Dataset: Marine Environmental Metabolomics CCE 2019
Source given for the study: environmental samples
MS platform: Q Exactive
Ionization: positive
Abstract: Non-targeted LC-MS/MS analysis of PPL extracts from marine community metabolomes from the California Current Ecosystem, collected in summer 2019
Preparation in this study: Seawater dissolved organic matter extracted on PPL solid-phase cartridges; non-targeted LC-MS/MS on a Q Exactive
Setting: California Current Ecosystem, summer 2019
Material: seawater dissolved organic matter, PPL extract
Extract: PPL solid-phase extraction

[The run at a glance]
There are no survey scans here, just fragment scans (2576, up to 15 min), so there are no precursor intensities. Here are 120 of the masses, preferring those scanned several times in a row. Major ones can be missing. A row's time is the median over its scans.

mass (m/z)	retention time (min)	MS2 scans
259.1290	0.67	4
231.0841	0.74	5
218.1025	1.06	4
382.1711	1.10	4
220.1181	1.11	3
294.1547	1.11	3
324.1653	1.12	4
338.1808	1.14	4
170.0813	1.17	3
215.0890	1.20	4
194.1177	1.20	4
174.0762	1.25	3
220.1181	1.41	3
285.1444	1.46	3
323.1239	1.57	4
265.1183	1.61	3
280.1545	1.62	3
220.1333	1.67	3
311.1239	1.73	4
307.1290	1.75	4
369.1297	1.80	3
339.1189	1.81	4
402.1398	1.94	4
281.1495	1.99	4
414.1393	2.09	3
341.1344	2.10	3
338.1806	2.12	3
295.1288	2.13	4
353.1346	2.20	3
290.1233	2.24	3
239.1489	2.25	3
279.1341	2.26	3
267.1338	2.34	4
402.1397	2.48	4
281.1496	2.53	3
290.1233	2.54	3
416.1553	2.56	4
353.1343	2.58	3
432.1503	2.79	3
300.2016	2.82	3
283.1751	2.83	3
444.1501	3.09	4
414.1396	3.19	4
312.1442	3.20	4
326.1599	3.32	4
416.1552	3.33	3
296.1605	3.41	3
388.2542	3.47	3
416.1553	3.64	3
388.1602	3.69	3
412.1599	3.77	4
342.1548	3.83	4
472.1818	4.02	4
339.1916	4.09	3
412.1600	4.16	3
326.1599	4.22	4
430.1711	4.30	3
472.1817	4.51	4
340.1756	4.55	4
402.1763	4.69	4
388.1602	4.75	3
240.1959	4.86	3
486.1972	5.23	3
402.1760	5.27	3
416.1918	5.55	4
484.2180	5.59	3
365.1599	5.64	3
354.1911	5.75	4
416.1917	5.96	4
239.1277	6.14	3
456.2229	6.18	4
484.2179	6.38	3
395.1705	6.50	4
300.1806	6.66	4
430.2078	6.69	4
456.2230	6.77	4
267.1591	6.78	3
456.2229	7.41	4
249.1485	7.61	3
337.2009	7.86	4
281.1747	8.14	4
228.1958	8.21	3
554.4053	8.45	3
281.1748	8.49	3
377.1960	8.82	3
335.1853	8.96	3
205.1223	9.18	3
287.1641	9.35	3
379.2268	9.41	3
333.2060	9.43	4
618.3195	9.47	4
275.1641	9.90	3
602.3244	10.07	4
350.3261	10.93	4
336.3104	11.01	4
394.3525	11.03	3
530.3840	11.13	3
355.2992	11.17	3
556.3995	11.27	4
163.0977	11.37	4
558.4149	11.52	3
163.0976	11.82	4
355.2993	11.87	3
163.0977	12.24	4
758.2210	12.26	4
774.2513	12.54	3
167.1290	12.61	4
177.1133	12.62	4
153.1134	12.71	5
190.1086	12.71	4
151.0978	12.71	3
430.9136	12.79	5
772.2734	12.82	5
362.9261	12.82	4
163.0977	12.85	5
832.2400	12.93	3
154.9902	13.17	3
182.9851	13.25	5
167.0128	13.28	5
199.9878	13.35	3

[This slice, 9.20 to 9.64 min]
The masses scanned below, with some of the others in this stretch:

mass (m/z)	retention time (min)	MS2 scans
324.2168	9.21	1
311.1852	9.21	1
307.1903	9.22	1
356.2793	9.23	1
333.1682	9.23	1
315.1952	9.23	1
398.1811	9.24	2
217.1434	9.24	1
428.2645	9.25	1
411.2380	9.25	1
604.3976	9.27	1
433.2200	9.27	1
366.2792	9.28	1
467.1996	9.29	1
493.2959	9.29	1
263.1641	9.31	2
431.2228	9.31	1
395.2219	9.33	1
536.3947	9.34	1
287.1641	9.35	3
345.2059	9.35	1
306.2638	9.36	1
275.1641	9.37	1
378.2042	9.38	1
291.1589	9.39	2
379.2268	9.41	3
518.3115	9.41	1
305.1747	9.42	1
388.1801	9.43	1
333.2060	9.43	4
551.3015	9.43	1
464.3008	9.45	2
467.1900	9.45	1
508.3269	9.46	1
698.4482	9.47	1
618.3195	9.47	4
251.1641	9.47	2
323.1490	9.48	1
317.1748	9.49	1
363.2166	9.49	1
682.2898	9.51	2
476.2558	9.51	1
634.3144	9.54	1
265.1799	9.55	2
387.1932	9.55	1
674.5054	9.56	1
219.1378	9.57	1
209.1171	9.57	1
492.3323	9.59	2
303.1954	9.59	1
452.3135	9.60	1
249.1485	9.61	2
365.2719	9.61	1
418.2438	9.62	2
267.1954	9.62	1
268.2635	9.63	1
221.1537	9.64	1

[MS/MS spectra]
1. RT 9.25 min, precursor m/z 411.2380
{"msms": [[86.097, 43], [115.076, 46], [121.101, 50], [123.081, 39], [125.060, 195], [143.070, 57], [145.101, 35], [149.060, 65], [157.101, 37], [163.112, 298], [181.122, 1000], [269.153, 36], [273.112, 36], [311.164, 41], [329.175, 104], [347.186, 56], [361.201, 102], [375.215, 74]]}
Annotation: Likely formula C22H34O7 ([M+H]+, ion C22H35O7+).
Fragment ions:
  115.076 C6H11O2+
  121.101 C9H13+
  125.060 C7H9O2+
  143.070 C7H11O3+
  149.060 C9H9O2+
  163.112 C11H15O+
  181.122 C11H17O2+
  311.164 C20H23O3+
  347.186 C20H27O5+
  361.201 C21H29O5+

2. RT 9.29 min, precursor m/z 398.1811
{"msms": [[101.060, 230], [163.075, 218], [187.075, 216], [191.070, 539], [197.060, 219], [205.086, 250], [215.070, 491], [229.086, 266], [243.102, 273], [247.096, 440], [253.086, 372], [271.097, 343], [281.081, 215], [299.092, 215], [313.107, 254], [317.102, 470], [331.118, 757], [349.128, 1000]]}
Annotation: Ion formula C19H28NO8+; adduct and structure open.
Fragment ions:
  101.060 C5H9O2+
  163.075 C10H11O2+
  187.075 C12H11O2+
  191.070 C11H11O3+
  197.060 C13H9O2+
  205.086 C12H13O3+ (loss of C7H15NO5)
  215.070 C13H11O3+
  271.097 C16H15O4+
  281.081 C17H13O4+
  299.092 C17H15O5+
  313.107 C18H17O5+
  317.102 C17H17O6+
  331.118 C18H19O6+

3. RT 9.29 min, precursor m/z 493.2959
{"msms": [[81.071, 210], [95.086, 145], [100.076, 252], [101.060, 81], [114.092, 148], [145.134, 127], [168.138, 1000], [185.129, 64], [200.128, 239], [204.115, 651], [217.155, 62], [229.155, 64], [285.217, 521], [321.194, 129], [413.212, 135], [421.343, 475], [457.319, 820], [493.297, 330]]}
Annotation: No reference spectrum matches. No confident formula. Low-mass fragments fit 145.134 C7H17N2O+, 114.092 C6H12NO+, 101.060 C5H9O2+, 100.076 C5H10NO+, 95.086 C7H11+, 81.071 C6H9+.

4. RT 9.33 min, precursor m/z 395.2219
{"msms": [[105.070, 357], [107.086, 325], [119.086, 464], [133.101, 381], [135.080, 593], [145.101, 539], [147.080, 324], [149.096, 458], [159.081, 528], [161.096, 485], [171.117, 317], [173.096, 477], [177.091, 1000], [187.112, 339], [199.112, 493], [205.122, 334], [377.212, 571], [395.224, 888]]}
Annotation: Ion formula C25H31O4+; adduct and structure open.
Fragment ions:
  105.070 C8H9+
  107.086 C8H11+
  119.086 C9H11+
  135.080 C9H11O+
  147.080 C10H11O+
  149.096 C10H13O+
  159.081 C11H11O+
  161.096 C11H13O+
  171.117 C13H15+
  173.096 C12H13O+
  177.091 C11H13O2+
  187.112 C13H15O+
  199.112 C14H15O+ (loss of C11H16O3)
  205.122 C13H17O2+ (loss of C12H14O2)
  377.212 C25H29O3+ (loss of H2O)
  395.224 C25H31O4+ precursor

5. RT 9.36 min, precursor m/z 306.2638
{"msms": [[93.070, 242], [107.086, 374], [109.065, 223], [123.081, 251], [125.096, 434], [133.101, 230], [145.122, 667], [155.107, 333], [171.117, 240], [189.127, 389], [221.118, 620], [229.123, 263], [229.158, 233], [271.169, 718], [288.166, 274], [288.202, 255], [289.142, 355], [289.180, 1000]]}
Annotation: Tentative composition C16H36NO4+. A better scan would help confirm this. Much of the strong signal is not assigned to this ion.

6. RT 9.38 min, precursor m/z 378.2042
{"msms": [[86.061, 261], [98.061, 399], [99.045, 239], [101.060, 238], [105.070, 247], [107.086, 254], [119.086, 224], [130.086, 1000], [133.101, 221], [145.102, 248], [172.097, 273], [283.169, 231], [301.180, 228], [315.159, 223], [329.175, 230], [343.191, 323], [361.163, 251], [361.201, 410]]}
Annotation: Tentative composition C22H29NNaO3+. This ion alone may not settle the call.
Fragment ions:
  86.061 C4H8NO+
  98.061 C5H8NO+
  99.045 C5H7O2+
  101.060 C5H9O2+
  105.070 C8H9+
  107.086 C8H11+
  119.086 C9H11+
  130.086 C6H12NO2+
  172.097 C8H14NO3+
  283.169 C19H23O2+ (loss of C3H6NNaO)
  301.180 C19H25O3+ (loss of C3H4NNa)
  361.201 C22H28NNaO2+•

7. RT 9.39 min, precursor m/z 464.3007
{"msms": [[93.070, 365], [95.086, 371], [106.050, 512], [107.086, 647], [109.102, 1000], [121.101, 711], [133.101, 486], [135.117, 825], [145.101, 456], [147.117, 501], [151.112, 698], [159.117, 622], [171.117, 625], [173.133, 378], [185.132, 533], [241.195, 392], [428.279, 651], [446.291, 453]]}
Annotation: Likely formula C26H41NO6 ([M+H]+, ion C26H42NO6+).
Fragment ions:
  93.070 C7H9+
  95.086 C7H11+
  106.050 C3H8NO3+
  107.086 C8H11+
  109.102 C8H13+
  121.101 C9H13+
  135.117 C10H15+
  147.117 C11H15+
  151.112 C10H15O+
  159.117 C12H15+
  171.117 C13H15+
  173.133 C13H17+
  185.132 C14H17+
  241.195 C18H25+
  446.291 C26H40NO5+ (loss of H2O)

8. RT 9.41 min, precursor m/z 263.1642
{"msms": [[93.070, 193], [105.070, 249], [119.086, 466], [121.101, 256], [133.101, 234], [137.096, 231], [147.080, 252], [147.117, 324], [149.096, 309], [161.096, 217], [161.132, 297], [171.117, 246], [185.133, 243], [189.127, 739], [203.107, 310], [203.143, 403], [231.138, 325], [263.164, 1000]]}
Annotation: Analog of Damsin (C=C1C(=O)OC2C1CCC(C)C1CCC(=O)C12C); mass difference +14.0157, +CH2. Formula C16H22O3, [M+H]+. The link is tentative.
Fragment ions:
  93.070 C7H9+ (loss of C9H14O3)
  105.070 C8H9+ (loss of C8H14O3)
  119.086 C9H11+ (loss of C7H12O3)
  121.101 C9H13+ (loss of C7H10O3)
  137.096 C9H13O+ (loss of C7H10O2)
  147.080 C10H11O+ (loss of C6H12O2)
  147.117 C11H15+ (loss of C5H8O3)
  149.096 C10H13O+ (loss of C6H10O2)
  161.096 C11H13O+ (loss of C5H10O2)
  161.132 C12H17+ (loss of C4H6O3)
  171.117 C13H15+ (loss of C3H8O3)
  185.133 C14H17+ (loss of C2H6O3)
  189.127 C13H17O+ (loss of C3H6O2)
  203.107 C13H15O2+ (loss of C3H8O)
  203.143 C14H19O+ (loss of C2H4O2)
  231.138 C15H19O2+ (loss of CH4O)
  263.164 C16H23O3+ precursor

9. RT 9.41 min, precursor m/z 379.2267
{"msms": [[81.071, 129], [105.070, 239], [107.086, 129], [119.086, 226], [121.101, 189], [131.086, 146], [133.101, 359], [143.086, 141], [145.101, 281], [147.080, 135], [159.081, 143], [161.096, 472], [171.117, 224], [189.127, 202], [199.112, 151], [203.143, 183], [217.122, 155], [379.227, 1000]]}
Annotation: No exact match. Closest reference: 4-Androsten-11beta-ol-3,17-dione, CC12CC(O)C3C(CCC4=CC(=O)CCC43C)C1CCC2=O ([M+H]+ 303.1955), shifted by +76.0313 (+C6H4). Formula C25H30O3, [M+H]+. The formula is firmer than the structure.
Fragment ions:
  81.071 C6H9+
  105.070 C8H9+
  107.086 C8H11+
  119.086 C9H11+
  121.101 C9H13+
  131.086 C10H11+
  143.086 C11H11+
  147.080 C10H11O+
  159.081 C11H11O+
  161.096 C11H13O+
  171.117 C13H15+
  189.127 C13H17O+ (loss of C12H14O2)
  199.112 C14H15O+ (loss of C11H16O2)
  379.227 C25H31O3+ precursor

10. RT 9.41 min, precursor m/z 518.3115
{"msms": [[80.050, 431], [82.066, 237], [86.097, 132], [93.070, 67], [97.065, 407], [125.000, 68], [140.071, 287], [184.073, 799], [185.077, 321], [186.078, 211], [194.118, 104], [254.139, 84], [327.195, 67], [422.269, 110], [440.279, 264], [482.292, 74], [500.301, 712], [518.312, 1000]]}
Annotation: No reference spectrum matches. No confident formula. Low-mass fragments fit 97.065 C6H9O+, 93.070 C7H9+, 86.097 C5H12N+, 82.066 C5H8N+, 80.050 C5H6N+.

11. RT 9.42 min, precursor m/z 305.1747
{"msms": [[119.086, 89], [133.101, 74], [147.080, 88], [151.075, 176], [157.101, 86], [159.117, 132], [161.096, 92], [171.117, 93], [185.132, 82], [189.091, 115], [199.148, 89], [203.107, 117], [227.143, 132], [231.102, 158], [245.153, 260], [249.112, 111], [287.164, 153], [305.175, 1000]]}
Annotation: Ion formula C18H25O4+; adduct and structure open.
Fragment ions:
  119.086 C9H11+ (loss of C9H14O4)
  147.080 C10H11O+ (loss of C8H14O3)
  151.075 C9H11O2+ (loss of C9H14O2)
  157.101 C12H13+ (loss of C6H12O4)
  159.117 C12H15+ (loss of C6H10O4)
  161.096 C11H13O+ (loss of C7H12O3)
  171.117 C13H15+ (loss of C5H10O4)
  185.132 C14H17+ (loss of C4H8O4)
  189.091 C12H13O2+ (loss of C6H12O2)
  199.148 C15H19+ (loss of C3H6O4)
  203.107 C13H15O2+ (loss of C5H10O2)
  227.143 C16H19O+ (loss of C2H6O3)
  231.102 C14H15O3+ (loss of C4H10O)
  305.175 C18H25O4+ precursor

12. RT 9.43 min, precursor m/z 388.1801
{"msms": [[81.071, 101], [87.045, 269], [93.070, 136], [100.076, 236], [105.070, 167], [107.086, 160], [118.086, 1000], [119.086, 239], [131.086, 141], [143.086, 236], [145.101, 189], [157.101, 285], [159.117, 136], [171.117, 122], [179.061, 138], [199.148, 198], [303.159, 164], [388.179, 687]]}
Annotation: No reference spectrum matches. No confident formula. Low-mass fragments fit 159.117 C12H15+, 157.101 C12H13+, 143.086 C11H11+, 131.086 C10H11+, 119.086 C9H11+, 118.086 C5H12NO2+, 107.086 C8H11+, 105.070 C8H9+, 100.076 C5H10NO+, 93.070 C7H9+, 87.045 C4H7O2+, 81.071 C6H9+.

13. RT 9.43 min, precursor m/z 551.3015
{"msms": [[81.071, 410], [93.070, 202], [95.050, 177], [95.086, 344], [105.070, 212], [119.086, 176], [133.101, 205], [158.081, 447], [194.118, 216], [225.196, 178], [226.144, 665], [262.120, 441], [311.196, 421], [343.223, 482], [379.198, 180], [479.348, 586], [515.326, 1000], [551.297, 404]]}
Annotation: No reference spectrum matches. No confident formula. Losses from the precursor: HCl to 515.326. Low-mass fragments fit 119.086 C9H11+, 105.070 C8H9+, 95.086 C7H11+, 95.050 C6H7O+, 93.070 C7H9+, 81.071 C6H9+.

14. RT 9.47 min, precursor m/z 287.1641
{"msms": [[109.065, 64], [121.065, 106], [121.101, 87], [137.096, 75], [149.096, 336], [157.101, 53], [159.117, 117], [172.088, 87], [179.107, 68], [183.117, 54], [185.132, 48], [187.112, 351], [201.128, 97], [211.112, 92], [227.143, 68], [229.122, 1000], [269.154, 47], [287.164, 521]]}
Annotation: Ion formula C18H23O3+; adduct and structure open.
Fragment ions:
  109.065 C7H9O+ (loss of C11H14O2)
  121.065 C8H9O+ (loss of C10H14O2)
  121.101 C9H13+ (loss of C9H10O3)
  137.096 C9H13O+ (loss of C9H10O2)
  149.096 C10H13O+ (loss of C8H10O2)
  157.101 C12H13+ (loss of C6H10O3)
  159.117 C12H15+ (loss of C6H8O3)
  179.107 C11H15O2+ (loss of C7H8O)
  183.117 C14H15+ (loss of C4H8O3)
  185.132 C14H17+ (loss of C4H6O3)
  187.112 C13H15O+ (loss of C5H8O2)
  201.128 C14H17O+ (loss of C4H6O2)
  211.112 C15H15O+ (loss of C3H8O2)
  227.143 C16H19O+ (loss of C2H4O2)
  229.122 C15H17O2+ (loss of C3H6O)
  269.154 C18H21O2+ (loss of H2O)
  287.164 C18H23O3+ precursor

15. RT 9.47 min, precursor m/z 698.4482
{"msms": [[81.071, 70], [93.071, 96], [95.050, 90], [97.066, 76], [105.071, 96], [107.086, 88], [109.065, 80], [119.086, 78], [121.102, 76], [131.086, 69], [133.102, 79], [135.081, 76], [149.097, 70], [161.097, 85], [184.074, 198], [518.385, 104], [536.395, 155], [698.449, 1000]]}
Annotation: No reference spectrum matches. No confident formula. Losses from the precursor: C6H12O6 to 518.385. Low-mass fragments fit 149.097 C10H13O+, 135.081 C9H11O+, 131.086 C10H11+, 121.102 C9H13+, 119.086 C9H11+, 109.065 C7H9O+, 107.086 C8H11+, 105.071 C8H9+, 97.066 C6H9O+, 95.050 C6H7O+, 93.071 C7H9+, 81.071 C6H9+.

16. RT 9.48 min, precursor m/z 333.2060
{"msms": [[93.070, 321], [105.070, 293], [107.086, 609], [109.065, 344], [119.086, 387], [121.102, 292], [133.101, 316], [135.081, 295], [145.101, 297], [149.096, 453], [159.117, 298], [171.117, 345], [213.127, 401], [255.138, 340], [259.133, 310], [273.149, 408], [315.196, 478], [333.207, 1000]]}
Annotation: Ion formula C20H29O4+; adduct and structure open.
Fragment ions:
  93.070 C7H9+
  105.070 C8H9+
  107.086 C8H11+
  109.065 C7H9O+
  119.086 C9H11+
  121.102 C9H13+
  135.081 C9H11O+ (loss of C11H18O3)
  149.096 C10H13O+ (loss of C10H16O3)
  159.117 C12H15+ (loss of C8H14O4)
  171.117 C13H15+ (loss of C7H14O4)
  213.127 C15H17O+ (loss of C5H12O3)
  255.138 C17H19O2+
  259.133 C16H19O3+ (loss of C4H10O)
  273.149 C17H21O3+ (loss of C3H8O)
  315.196 C20H27O3+ (loss of H2O)
  333.207 C20H29O4+ precursor

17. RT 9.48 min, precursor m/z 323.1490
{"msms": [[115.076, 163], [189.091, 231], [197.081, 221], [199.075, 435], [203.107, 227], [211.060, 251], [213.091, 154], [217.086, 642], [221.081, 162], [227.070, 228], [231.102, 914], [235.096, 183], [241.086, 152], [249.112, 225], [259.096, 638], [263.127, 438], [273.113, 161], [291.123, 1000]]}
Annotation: [M+H]+ of C17H22O6; a weak lead is COC(=O)CCC(C)=CCC1=C(C)C(=O)C(OC)=C(OC)C1=O or something close to it.
Ranked candidates for C17H22O6 [M+H]+:
  0.35 COC(=O)CCC(C)=CCC1=C(C)C(=O)C(OC)=C(OC)C1=O
  0.03 COC(=O)C1CCC(C2=C(C)C(=O)C(OC)=C(OC)C2=O)CC1
  0.62 other
Fragment ions:
  115.076 C6H11O2+
  189.091 C12H13O2+ (loss of C5H10O4)
  197.081 C10H13O4+ (loss of C7H10O2)
  203.107 C13H15O2+ (loss of C4H8O4)
  211.060 C10H11O5+ (loss of C7H12O)
  213.091 C14H13O2+
  217.086 C13H13O3+ (loss of C4H10O3)
  221.081 C12H13O4+ (loss of C5H10O2)
  227.070 C14H11O3+
  231.102 C14H15O3+ (loss of C3H8O3)
  241.086 C15H13O3+
  259.096 C15H15O4+
  273.113 C16H17O4+
  291.123 C16H19O5+ (loss of CH4O)

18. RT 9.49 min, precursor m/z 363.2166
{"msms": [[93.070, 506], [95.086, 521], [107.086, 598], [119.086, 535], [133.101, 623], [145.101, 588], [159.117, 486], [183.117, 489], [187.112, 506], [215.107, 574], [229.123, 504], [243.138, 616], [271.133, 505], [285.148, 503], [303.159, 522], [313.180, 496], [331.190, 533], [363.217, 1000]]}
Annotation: Likely formula C21H30O5 ([M+H]+, ion C21H31O5+).
Fragment ions:
  93.070 C7H9+
  95.086 C7H11+
  107.086 C8H11+
  119.086 C9H11+
  159.117 C12H15+
  183.117 C14H15+ (loss of C7H16O5)
  187.112 C13H15O+ (loss of C8H16O4)
  215.107 C14H15O2+ (loss of C7H16O3)
  229.123 C15H17O2+ (loss of C6H14O3)
  243.138 C16H19O2+ (loss of C5H12O3)
  285.148 C18H21O3+
  303.159 C18H23O4+ (loss of C3H8O)
  313.180 C20H25O3+
  331.190 C20H27O4+ (loss of CH4O)
  363.217 C21H31O5+ precursor

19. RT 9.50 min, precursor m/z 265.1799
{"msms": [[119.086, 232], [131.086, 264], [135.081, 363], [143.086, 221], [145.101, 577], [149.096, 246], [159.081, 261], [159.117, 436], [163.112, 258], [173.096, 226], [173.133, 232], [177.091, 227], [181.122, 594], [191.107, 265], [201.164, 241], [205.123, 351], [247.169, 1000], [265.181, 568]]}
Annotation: Ion formula C16H25O3+; adduct and structure open.
Fragment ions:
  119.086 C9H11+ (loss of C7H14O3)
  131.086 C10H11+ (loss of C6H14O3)
  135.081 C9H11O+ (loss of C7H14O2)
  143.086 C11H11+
  149.096 C10H13O+ (loss of C6H12O2)
  159.117 C12H15+ (loss of C4H10O3)
  163.112 C11H15O+ (loss of C5H10O2)
  173.133 C13H17+ (loss of C3H8O3)
  177.091 C11H13O2+ (loss of C5H12O)
  181.122 C11H17O2+ (loss of C5H8O)
  191.107 C12H15O2+ (loss of C4H10O)
  201.164 C15H21+ (loss of CH2O2 + H2O)
  205.123 C13H17O2+ (loss of C3H8O)
  247.169 C16H23O2+ (loss of H2O)
  265.181 C16H25O3+ precursor

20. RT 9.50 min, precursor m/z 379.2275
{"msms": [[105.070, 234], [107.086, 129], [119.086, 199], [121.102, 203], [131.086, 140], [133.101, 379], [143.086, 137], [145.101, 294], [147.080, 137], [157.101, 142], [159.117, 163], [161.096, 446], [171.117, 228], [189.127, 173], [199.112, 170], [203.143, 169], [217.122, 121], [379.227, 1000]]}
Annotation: Ion formula C25H31O3+; adduct and structure open.
Fragment ions:
  105.070 C8H9+
  107.086 C8H11+
  119.086 C9H11+
  121.102 C9H13+
  131.086 C10H11+
  143.086 C11H11+
  147.080 C10H11O+
  157.101 C12H13+
  159.117 C12H15+
  161.096 C11H13O+
  171.117 C13H15+
  189.127 C13H17O+ (loss of C12H14O2)
  199.112 C14H15O+ (loss of C11H16O2)
  203.143 C14H19O+ (loss of C11H12O2)
  217.122 C14H17O2+ (loss of C11H14O)
  379.227 C25H31O3+ precursor

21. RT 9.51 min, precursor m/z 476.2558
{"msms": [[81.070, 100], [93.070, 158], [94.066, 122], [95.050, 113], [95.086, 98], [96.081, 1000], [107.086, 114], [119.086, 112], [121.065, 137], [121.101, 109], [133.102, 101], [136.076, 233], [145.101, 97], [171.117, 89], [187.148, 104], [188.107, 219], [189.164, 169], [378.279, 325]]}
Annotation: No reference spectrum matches. Formula candidates: C26H39NO5P+, score 0.37. Losses from the precursor: H3PO4 to 378.279. Low-mass fragments fit 171.117 C13H15+, 136.076 C8H10NO+, 121.101 C9H13+, 121.065 C8H9O+, 119.086 C9H11+, 107.086 C8H11+, 96.081 C6H10N+, 95.086 C7H11+, 95.050 C6H7O+, 94.066 C6H8N+, 93.070 C7H9+, 81.070 C6H9+. Often a marker: 136.076 (tyrosine immonium); isomers are possible.

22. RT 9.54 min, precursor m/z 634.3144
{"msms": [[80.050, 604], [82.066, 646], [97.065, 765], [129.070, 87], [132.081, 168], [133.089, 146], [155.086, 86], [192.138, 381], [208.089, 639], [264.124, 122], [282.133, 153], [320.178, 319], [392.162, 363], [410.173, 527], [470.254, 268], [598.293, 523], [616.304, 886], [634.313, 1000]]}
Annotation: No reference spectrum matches. Formula candidates: C33H49NO9P+, score 0.74. The first would be C33H48NO9P as [M+H]+. Under C33H49NO9P+: peaks explained: 616.304 C33H47NO8P+, 598.293 C33H45NO7P+, 410.173 C20H29NO6P+, 392.162 C20H27NO5P+, 264.124 C14H18NO4+, 192.138 C12H18NO+, 155.086 C12H11+, 132.081 C9H10N+, 129.070 C10H9+, 97.065 C6H9O+, 82.066 C5H8N+, 80.050 C5H6N+.

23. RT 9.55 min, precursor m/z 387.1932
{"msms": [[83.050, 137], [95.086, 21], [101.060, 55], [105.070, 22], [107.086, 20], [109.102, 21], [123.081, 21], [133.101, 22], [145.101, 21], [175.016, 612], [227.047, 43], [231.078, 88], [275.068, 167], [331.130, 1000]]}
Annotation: Tentative composition C21H27N2O5+.
Fragment ions:
  83.050 C5H7O+
  101.060 C5H9O2+
  227.047 C12H7N2O3+ (loss of C9H20O2)
  275.068 C13H11N2O5+ (loss of C8H16)
  331.130 C17H19N2O5+ (loss of C4H8)

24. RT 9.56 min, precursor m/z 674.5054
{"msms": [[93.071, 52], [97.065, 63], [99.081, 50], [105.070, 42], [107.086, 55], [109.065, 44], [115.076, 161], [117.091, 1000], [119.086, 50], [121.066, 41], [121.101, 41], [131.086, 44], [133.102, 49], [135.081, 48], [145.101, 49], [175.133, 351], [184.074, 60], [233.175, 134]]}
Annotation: [M+NH4]+ of C33H68O12; best candidate, uncertain: PPG (11), CC(O)COC(C)COC(C)COC(C)COC(C)COC(C)COC(C)COC(C)COC(C)COC(C)COC(C)CO. Likely class: Organooxygen compounds.
Ranked candidates for C33H68O12 [M+NH4]+:
  0.67 PPG (11), CC(O)COC(C)COC(C)COC(C)COC(C)COC(C)COC(C)COC(C)COC(C)COC(C)COC(C)CO
  0.33 other
Fragment ions:
  93.071 C7H9+
  97.065 C6H9O+
  99.081 C6H11O+
  105.070 C8H9+
  107.086 C8H11+
  109.065 C7H9O+
  115.076 C6H11O2+
  117.091 C6H13O2+
  119.086 C9H11+
  121.066 C8H9O+
  121.101 C9H13+
  131.086 C10H11+
  135.081 C9H11O+
  175.133 C9H19O3+
  233.175 C12H25O4+

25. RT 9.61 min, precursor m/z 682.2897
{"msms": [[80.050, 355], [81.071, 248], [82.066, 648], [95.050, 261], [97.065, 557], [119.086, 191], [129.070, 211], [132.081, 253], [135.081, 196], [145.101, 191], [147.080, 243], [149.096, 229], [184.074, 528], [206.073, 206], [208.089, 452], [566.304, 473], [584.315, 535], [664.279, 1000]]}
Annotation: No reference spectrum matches. No confident formula. Losses from the precursor: H3PO4 to 584.315. Low-mass fragments fit 149.096 C10H13O+, 135.081 C9H11O+, 132.081 C9H10N+, 129.070 C10H9+, 119.086 C9H11+, 97.065 C6H9O+, 95.050 C6H7O+, 82.066 C5H8N+, 81.071 C6H9+, 80.050 C5H6N+.

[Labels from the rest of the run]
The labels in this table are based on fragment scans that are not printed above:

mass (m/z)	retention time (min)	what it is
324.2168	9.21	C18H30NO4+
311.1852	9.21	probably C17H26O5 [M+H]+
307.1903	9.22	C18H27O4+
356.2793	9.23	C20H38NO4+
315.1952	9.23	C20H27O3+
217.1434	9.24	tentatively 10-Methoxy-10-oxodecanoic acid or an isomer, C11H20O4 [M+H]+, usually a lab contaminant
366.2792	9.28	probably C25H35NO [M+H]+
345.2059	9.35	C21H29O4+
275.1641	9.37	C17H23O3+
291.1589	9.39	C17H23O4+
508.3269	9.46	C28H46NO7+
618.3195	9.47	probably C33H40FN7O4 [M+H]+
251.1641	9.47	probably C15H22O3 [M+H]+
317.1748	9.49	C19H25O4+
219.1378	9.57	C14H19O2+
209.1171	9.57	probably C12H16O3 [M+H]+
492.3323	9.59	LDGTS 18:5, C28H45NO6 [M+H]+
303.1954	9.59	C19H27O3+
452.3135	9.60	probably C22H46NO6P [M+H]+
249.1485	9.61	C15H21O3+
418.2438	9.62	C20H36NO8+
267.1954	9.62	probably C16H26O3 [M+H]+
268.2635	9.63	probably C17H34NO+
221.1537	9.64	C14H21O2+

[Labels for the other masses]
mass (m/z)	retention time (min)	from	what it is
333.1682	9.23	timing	probably [M+Na]+ of the molecule that gives 311.1852 (C17H26O5)
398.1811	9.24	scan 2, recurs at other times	C19H28NO8+ (perhaps background, or a peak's tail)
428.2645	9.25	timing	probably [M+NH4]+ of the molecule that gives 411.2380 (C22H34O7)
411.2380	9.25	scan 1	probably C22H34O7 [M+H]+
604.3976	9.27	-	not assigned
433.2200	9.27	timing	probably [M+Na]+ of the molecule that gives 411.2380 (C22H34O7)
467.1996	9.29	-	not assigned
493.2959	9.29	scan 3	not assigned
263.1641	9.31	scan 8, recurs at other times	probably C16H22O3 [M+H]+ (perhaps background, or a peak's tail)
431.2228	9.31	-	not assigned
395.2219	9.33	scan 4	C25H31O4+
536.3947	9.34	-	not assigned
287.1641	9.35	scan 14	C18H23O3+
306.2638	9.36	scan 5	tentatively C16H36NO4+ (the spectrum may be mixed)
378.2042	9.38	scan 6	tentatively C22H29NNaO3+
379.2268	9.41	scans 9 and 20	probably C25H30O3 [M+H]+
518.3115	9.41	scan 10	not assigned
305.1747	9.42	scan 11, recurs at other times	C18H25O4+ (perhaps background, or a peak's tail)
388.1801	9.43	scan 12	not assigned
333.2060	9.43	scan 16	C20H29O4+
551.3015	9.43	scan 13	not assigned
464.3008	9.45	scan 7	probably C26H41NO6 [M+H]+
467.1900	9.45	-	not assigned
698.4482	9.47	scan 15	not assigned
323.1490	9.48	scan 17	tentatively COC(=O)CCC(C)=CCC1=C(C)C(=O)C(OC)=C(OC)C1=O or an isomer, C17H22O6 [M+H]+
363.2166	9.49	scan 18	probably C21H30O5 [M+H]+
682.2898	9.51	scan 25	not assigned
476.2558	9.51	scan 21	not assigned
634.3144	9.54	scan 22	not assigned
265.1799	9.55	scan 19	C16H25O3+
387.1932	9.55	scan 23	tentatively C21H27N2O5+
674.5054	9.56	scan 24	tentatively PPG (11), C33H68O12 [M+NH4]+, usually a lab contaminant
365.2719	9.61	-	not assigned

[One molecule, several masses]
- At 9.21 min, 2 masses probably come from one molecule, C17H26O5: 311.1852 [M+H]+ and 333.1682 [M+Na]+.
- At 9.25 min, 3 masses probably come from one molecule, C22H34O7: 411.2380 [M+H]+, 433.2200 [M+Na]+ and 428.2645 [M+NH4]+.